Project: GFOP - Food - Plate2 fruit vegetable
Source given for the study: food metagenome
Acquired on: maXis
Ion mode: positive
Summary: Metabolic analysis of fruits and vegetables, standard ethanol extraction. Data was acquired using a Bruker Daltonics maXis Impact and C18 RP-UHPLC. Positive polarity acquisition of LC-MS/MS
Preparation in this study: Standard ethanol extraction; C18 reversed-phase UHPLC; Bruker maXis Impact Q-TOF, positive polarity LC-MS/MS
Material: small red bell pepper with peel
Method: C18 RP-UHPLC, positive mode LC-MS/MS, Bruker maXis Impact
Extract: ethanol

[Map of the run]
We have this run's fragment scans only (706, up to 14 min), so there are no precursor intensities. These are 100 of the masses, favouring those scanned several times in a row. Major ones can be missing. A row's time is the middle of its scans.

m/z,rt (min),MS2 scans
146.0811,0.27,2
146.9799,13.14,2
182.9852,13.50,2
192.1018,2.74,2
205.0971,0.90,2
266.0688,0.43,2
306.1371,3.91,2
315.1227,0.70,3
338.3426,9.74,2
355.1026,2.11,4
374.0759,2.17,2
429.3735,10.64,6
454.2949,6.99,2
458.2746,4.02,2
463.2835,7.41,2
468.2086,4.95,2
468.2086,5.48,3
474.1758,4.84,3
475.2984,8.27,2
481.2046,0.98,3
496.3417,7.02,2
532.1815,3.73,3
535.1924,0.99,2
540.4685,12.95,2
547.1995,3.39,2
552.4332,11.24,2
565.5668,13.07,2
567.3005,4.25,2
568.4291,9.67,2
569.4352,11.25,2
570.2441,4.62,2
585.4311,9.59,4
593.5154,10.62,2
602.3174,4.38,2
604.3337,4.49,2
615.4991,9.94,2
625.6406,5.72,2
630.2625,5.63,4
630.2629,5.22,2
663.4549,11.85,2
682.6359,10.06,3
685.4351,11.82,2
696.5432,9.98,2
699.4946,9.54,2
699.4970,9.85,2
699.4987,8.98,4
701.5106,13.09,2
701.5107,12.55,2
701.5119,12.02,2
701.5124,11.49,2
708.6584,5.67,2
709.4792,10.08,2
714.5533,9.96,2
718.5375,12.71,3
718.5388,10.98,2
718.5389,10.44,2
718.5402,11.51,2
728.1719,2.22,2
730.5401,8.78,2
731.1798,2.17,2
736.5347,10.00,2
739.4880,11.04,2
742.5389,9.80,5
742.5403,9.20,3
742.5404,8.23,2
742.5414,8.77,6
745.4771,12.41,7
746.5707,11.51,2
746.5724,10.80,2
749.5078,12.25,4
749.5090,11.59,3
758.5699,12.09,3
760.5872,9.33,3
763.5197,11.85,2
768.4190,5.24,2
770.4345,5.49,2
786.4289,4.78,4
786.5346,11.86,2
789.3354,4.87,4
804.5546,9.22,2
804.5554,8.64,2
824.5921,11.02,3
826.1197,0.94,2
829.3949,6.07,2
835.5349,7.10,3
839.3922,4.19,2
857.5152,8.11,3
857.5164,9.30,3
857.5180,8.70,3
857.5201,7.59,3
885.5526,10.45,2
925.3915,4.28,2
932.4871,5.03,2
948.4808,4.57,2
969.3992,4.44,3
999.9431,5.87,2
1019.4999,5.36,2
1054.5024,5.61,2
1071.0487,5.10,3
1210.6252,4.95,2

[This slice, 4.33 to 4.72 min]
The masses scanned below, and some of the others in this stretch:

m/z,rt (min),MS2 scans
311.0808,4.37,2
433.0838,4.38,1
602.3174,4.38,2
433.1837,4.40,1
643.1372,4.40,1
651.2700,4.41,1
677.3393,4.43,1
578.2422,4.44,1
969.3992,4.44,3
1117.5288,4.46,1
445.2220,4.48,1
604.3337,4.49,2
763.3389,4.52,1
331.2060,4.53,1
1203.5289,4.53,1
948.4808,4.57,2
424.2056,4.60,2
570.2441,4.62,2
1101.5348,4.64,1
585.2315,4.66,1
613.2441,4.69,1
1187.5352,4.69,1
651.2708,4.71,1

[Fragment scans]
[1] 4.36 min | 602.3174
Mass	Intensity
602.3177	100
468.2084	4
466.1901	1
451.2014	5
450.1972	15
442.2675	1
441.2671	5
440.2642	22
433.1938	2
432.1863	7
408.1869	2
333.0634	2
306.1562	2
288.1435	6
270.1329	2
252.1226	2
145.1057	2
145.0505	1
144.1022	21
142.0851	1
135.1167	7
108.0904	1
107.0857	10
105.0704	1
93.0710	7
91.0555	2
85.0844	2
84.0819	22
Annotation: Losses from the precursor: C6H10O5 to 440.2642. Small ions: 135.1167 C10H15+, 107.0857 C8H11+, 93.0710 C7H9+, 91.0555 C7H7+, 84.0819 C5H10N+. Tentative formulas, best first: C29H48NO12+, score 0.42. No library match.

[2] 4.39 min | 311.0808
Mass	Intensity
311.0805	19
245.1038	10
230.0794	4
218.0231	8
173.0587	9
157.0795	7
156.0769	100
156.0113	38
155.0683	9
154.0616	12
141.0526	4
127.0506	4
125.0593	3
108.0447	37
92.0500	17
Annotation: [M+H]+ of C12H14N4O4S, probably Sulfadimethoxine, COc1cc(NS(=O)(=O)c2ccc(N)cc2)nc(OC)n1. Likely class: Benzene and substituted derivatives.
Peak assignments: 92.0500 = C6H6N+ (piece *c1ccc(N)cc1) | 108.0447 = C6H6NO+ | 154.0616 = C6H8N3O2+ (piece *Nc1cc(OC)nc(OC)n1) | 156.0113 = C6H6NO2S+ (piece *S(=O)(=O)c1ccc(N)cc1) | 156.0769 = C6H10N3O2+ (piece *Nc1cc(OC)nc(OC)n1) | 218.0231 = C6H8N3O4S+ (piece *S(=O)(=O)Nc1cc(OC)nc(OC)n1) | 245.1038 = C12H13N4O2+ (H2O2S lost) | 311.0805 = precursor
Ranked candidates for C12H14N4O4S [M+H]+: 0.79 Sulfadimethoxine, COc1cc(NS(=O)(=O)c2ccc(N)cc2)nc(OC)n1 | 0.09 sulphamoprine, COc1cc(OC)nc(NS(=O)(=O)c2ccc(N)cc2)n1 | 0.05 Sulfadoxine, COc1ncnc(NS(=O)(=O)c2ccc(N)cc2)c1OC | 0.07 something else

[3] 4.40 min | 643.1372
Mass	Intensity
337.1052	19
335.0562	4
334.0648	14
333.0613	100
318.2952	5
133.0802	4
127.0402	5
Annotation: Elutes with scan 2, and together they fit one molecule, C12H14N4O4S, as [M+H]+ there and [2M+Na]+ here. That would make the ion C24H28N8NaO8S2+.
Peak assignments: 127.0402 = C6H7O3+ | 133.0802 = C5H13N2S+

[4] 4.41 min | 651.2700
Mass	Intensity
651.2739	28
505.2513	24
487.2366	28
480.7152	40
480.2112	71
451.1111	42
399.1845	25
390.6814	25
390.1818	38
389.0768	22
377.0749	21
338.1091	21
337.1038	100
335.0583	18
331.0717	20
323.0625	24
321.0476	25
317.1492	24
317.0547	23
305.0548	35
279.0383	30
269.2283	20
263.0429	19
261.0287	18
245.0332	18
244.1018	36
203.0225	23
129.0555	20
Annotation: Small ions: 129.0555 C6H9O3+. No formula scored well. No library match.

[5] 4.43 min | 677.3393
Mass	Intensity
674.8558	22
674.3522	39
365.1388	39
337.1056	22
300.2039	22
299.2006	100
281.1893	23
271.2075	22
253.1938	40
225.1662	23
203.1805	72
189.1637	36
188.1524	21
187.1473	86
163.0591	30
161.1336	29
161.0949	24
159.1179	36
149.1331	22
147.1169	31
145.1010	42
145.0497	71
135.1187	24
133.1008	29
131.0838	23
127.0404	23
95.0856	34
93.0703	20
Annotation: Likely formula C32H52O15 ([M+H]+, ion C32H53O15+).
Peak assignments: 93.0703 = C7H9+ | 95.0856 = C7H11+ | 133.1008 = C10H13+ | 145.0497 = C6H9O4+ | 145.1010 = C11H13+ | 147.1169 = C11H15+ | 149.1331 = C11H17+ | 159.1179 = C12H15+ | 161.1336 = C12H17+ | 187.1473 = C14H19+ | 189.1637 = C14H21+ | 203.1805 = C15H23+ | 253.1938 = C19H25+ | 271.2075 = C19H27O+ | 281.1893 = C20H25O+ | 299.2006 = C20H27O2+ | 337.1056 = C20H17O5+ | 365.1388 = C22H21O5+

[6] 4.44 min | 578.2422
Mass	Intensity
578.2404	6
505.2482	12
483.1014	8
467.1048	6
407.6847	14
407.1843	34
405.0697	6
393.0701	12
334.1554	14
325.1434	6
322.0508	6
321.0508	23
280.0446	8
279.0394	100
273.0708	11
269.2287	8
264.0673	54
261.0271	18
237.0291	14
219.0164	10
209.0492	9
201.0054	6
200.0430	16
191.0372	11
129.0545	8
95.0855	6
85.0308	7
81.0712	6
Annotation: Small ions: 95.0855 C7H11+, 81.0712 C6H9+. No formula scored well. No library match.

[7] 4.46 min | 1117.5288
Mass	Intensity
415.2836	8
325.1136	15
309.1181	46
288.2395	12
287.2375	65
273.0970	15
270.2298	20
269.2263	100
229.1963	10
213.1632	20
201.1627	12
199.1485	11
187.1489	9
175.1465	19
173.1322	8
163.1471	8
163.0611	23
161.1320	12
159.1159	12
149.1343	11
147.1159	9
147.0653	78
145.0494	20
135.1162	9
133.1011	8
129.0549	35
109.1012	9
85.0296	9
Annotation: Small ions: 133.1011 C10H13+, 109.1012 C8H13+, 85.0296 C4H5O2+. No formula scored well. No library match.

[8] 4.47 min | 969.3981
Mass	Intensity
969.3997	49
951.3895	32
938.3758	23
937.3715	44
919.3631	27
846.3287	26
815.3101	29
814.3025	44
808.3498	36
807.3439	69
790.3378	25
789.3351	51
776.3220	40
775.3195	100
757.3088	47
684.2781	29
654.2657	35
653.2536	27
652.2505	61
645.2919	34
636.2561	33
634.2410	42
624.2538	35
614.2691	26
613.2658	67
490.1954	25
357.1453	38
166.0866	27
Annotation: Losses from the precursor: CH4O to 937.3715, C6H10O5 to 807.3439, C6H12O6 to 789.3351, C12H20O10 to 645.2919. No formula scored well. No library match.

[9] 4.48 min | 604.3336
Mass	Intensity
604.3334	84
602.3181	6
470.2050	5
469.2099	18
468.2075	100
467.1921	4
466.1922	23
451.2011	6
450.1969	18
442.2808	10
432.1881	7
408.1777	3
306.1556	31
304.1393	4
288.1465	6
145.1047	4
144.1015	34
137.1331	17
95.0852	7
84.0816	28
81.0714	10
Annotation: Small ions: 137.1331 C10H17+, 95.0852 C7H11+, 84.0816 C5H10N+. No formula scored well. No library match.

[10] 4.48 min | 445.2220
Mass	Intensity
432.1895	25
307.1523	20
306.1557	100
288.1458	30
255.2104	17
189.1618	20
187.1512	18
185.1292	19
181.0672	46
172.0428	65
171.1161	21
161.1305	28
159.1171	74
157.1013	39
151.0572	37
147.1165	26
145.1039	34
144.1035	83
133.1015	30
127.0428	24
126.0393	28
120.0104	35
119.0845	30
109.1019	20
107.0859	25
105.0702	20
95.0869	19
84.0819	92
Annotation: Small ions: 159.1171 C12H15+, 157.1013 C12H13+, 147.1165 C11H15+, 133.1015 C10H13+, 109.1019 C8H13+, 107.0859 C8H11+, 105.0702 C8H9+, 84.0819 C5H10N+. No formula scored well. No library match.

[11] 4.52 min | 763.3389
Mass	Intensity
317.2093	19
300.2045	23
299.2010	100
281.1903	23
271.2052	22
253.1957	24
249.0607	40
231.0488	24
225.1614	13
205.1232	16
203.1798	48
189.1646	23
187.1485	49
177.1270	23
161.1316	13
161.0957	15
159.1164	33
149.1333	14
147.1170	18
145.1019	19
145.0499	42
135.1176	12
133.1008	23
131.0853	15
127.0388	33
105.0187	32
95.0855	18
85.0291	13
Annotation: Likely formula C35H54O18 ([M+H]+, ion C35H55O18+).
Peak assignments: 85.0291 = C4H5O2+ | 95.0855 = C7H11+ | 105.0187 = C3H5O4+ | 127.0388 = C6H7O3+ | 131.0853 = C10H11+ | 133.1008 = C10H13+ | 135.1176 = C10H15+ | 145.0499 = C6H9O4+ | 145.1019 = C11H13+ | 147.1170 = C11H15+ | 149.1333 = C11H17+ | 159.1164 = C12H15+ | 161.0957 = C11H13O+ | 161.1316 = C12H17+ | 177.1270 = C12H17O+ | 187.1485 = C14H19+ | 189.1646 = C14H21+ | 203.1798 = C15H23+ | 205.1232 = C13H17O2+ | 231.0488 = C9H11O7+ | 249.0607 = C9H13O8+ | 253.1957 = C19H25+ | 271.2052 = C19H27O+ | 281.1903 = C20H25O+ | 299.2010 = C20H27O2+ | 317.2093 = C20H29O3+

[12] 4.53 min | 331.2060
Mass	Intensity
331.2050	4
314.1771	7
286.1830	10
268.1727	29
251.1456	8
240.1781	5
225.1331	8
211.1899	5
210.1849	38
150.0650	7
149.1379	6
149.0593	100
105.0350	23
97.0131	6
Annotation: Composition C16H31N2O3S+; not identified further.
Peak assignments: 149.0593 = C9H9O2+ | 210.1849 = C13H24NO+ | 240.1781 = C14H26NS+ (C2H5NO3 lost) | 251.1456 = C15H23OS+ | 268.1727 = C15H26NOS+ (CH5NO2 lost) | 286.1830 = C15H28NO2S+ (CH3NO lost) | 314.1771 = C16H28NO3S+ (NH3 lost) | 331.2050 = precursor

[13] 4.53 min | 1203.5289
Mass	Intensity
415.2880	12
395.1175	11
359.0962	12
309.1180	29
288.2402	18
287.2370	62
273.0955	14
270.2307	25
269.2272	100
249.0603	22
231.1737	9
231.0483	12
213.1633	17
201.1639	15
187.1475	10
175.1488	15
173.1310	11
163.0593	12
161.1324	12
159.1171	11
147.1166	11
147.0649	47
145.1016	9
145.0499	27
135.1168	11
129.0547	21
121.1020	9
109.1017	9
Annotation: Small ions: 161.1324 C12H17+, 159.1171 C12H15+, 147.1166 C11H15+, 145.1016 C11H13+, 135.1168 C10H15+, 121.1020 C9H13+, 109.1017 C8H13+. No formula scored well. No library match.

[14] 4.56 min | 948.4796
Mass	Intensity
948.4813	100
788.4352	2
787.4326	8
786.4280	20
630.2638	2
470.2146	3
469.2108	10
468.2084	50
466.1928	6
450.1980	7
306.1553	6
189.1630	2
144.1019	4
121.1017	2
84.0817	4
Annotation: Losses from the precursor: C6H10O5 to 786.4280. Small ions: 84.0817 C5H10N+. No formula scored well. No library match.

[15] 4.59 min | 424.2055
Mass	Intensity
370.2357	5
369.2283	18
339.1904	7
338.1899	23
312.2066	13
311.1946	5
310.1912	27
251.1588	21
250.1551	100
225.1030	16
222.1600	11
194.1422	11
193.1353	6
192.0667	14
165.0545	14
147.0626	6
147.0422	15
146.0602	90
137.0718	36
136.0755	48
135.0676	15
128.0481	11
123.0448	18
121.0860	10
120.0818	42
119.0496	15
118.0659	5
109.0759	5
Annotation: Small ions: 123.0448 C7H7O2+, 120.0818 C8H10N+, 118.0659 C8H8N+, 109.0759 C6H9N2+. No formula scored well. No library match.

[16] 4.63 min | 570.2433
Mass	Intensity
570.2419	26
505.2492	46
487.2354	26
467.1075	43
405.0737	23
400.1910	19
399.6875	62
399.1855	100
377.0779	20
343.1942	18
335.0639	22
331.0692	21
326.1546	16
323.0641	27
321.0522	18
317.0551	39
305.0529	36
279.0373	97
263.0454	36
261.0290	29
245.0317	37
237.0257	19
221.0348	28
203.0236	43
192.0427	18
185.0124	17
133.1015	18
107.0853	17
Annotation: Small ions: 133.1015 C10H13+, 107.0853 C8H11+. No formula scored well. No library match.

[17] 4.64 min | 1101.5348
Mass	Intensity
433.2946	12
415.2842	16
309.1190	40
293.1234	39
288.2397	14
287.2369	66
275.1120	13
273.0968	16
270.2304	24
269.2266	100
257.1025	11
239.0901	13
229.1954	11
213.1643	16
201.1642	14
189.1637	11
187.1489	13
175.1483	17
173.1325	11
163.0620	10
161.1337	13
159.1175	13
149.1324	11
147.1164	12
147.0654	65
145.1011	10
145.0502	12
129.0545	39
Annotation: [M+H]+ of C50H84O26; a weak lead is C=CC(C)(CCC=C(CO)CCC=C(C)CCC=C(C)COC1OC(COC2OC(C)C(O)C(O)C2O)C(OC2OC(C)C(O)C(O)C2O)C(O)C1O)OC1OC(CO)C(OC2OC(CO)C(O)C(O)C2O)C(O)C1O or something close to it. Likely class: Prenol lipids.
Peak assignments: 129.0545 = C6H9O3+ | 145.0502 = C6H9O4+ | 145.1011 = C11H13+ | 147.0654 = C6H11O4+ | 147.1164 = C11H15+ | 149.1324 = C11H17+ | 159.1175 = C12H15+ | 161.1337 = C12H17+ | 173.1325 = C13H17+ | 175.1483 = C13H19+ | 187.1489 = C14H19+ | 189.1637 = C14H21+ | 201.1642 = C15H21+ | 213.1643 = C16H21+ | 229.1954 = C17H25+ | 239.0901 = C12H15O5+ | 257.1025 = C12H17O6+ | 269.2266 = C20H29+ | 273.0968 = C12H17O7+ | 275.1120 = C12H19O7+ | 287.2369 = C20H31O+ | 293.1234 = C12H21O8+ | 309.1190 = C12H21O9+ | 415.2842 = C26H39O4+ | 433.2946 = C26H41O5+
Ranked candidates for C50H84O26 [M+H]+: 0.08 C=CC(C)(CCC=C(CO)CCC=C(C)CCC=C(C)COC1OC(COC2OC(C)C(O)C(O)C2O)C(OC2OC(C)C(O)C(O)C2O)C(O)C1O)OC1OC(CO)C(OC2OC(CO)C(O)C(O)C2O)C(O)C1O | 0.06 C=CC(C)(CCC=C(C)CCC=C(C)C(O)CC=C(C)COC1OC(COC2OC(C)C(O)C(O)C2O)C(OC2OC(C)C(O)C(O)C2O)C(O)C1O)OC1OC(CO)C(O)C(O)C1OC1OC(CO)C(O)C(O)C1O | 0.03 Capsianoside III, C=CC(C)(CCC=C(C)CCC=C(C)CCC=C(C)COC1OC(CO)C(O)C(O)C1OC1OC(COC2OC(C)C(O)C(O)C2O)C(O)C(O)C1O)OC1OC(CO)C(O)C(O)C1OC1OC(CO)C(O)C(O)C1O | 0.83 something else

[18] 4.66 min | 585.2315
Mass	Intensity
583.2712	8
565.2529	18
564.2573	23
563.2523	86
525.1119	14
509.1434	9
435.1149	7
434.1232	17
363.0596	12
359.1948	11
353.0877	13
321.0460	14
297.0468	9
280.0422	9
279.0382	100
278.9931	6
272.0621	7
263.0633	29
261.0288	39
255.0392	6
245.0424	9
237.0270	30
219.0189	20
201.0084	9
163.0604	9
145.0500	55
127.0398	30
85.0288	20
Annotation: Small ions: 127.0398 C6H7O3+, 85.0288 C4H5O2+. No formula scored well. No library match.

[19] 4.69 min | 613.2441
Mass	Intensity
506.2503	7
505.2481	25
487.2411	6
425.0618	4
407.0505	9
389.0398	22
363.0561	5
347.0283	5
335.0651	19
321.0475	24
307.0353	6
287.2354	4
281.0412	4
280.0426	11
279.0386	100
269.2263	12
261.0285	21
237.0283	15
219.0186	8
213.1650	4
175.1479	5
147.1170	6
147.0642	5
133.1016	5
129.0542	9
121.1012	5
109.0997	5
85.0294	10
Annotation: Small ions: 147.1170 C11H15+, 121.1012 C9H13+, 85.0294 C4H5O2+. No formula scored well. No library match.

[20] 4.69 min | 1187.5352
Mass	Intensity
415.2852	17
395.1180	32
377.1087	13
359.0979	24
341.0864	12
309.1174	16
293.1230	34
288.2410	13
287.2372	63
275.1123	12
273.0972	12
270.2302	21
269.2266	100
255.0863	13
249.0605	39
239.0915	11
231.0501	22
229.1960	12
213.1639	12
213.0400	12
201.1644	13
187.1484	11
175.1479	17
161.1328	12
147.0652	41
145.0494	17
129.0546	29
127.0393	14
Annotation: Small ions: 161.1328 C12H17+. No formula scored well. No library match.

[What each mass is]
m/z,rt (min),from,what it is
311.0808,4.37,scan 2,"likely Sulfadimethoxine, C12H14N4O4S [M+H]+, often an added standard"
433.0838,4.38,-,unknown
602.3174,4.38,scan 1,unknown
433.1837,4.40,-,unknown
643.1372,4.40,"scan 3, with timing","probably [2M+Na]+ of the molecule that gives 311.0808 (likely Sulfadimethoxine), often an added standard"
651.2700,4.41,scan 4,unknown
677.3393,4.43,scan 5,probably C32H52O15 [M+H]+
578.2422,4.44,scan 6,unknown
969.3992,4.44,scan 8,unknown
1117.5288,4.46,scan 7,unknown
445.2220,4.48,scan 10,unknown
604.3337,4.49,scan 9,unknown
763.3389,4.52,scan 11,probably C35H54O18 [M+H]+
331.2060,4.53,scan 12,C16H31N2O3S+
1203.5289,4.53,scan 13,unknown
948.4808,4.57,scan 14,unknown
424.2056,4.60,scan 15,unknown
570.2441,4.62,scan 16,unknown
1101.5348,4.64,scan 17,"tentatively C=CC(C)(CCC=C(CO)CCC=C(C)CCC=C(C)COC1OC(COC2OC(C)C(O)C(O)C2O)C(OC2OC(C)C(O)C(O)C2O)C(O)C1O)OC1OC(CO)C(OC2OC(CO)C(O)C(O)C2O)C(O)C1O or an isomer, C50H84O26 [M+H]+"
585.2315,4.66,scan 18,unknown
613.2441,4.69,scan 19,unknown
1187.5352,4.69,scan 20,unknown
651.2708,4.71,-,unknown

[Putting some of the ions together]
- At 4.37 min, 2 masses probably come from one molecule, likely Sulfadimethoxine (C12H14N4O4S), often an added standard: 311.0808 [M+H]+ and 643.1372 [2M+Na]+.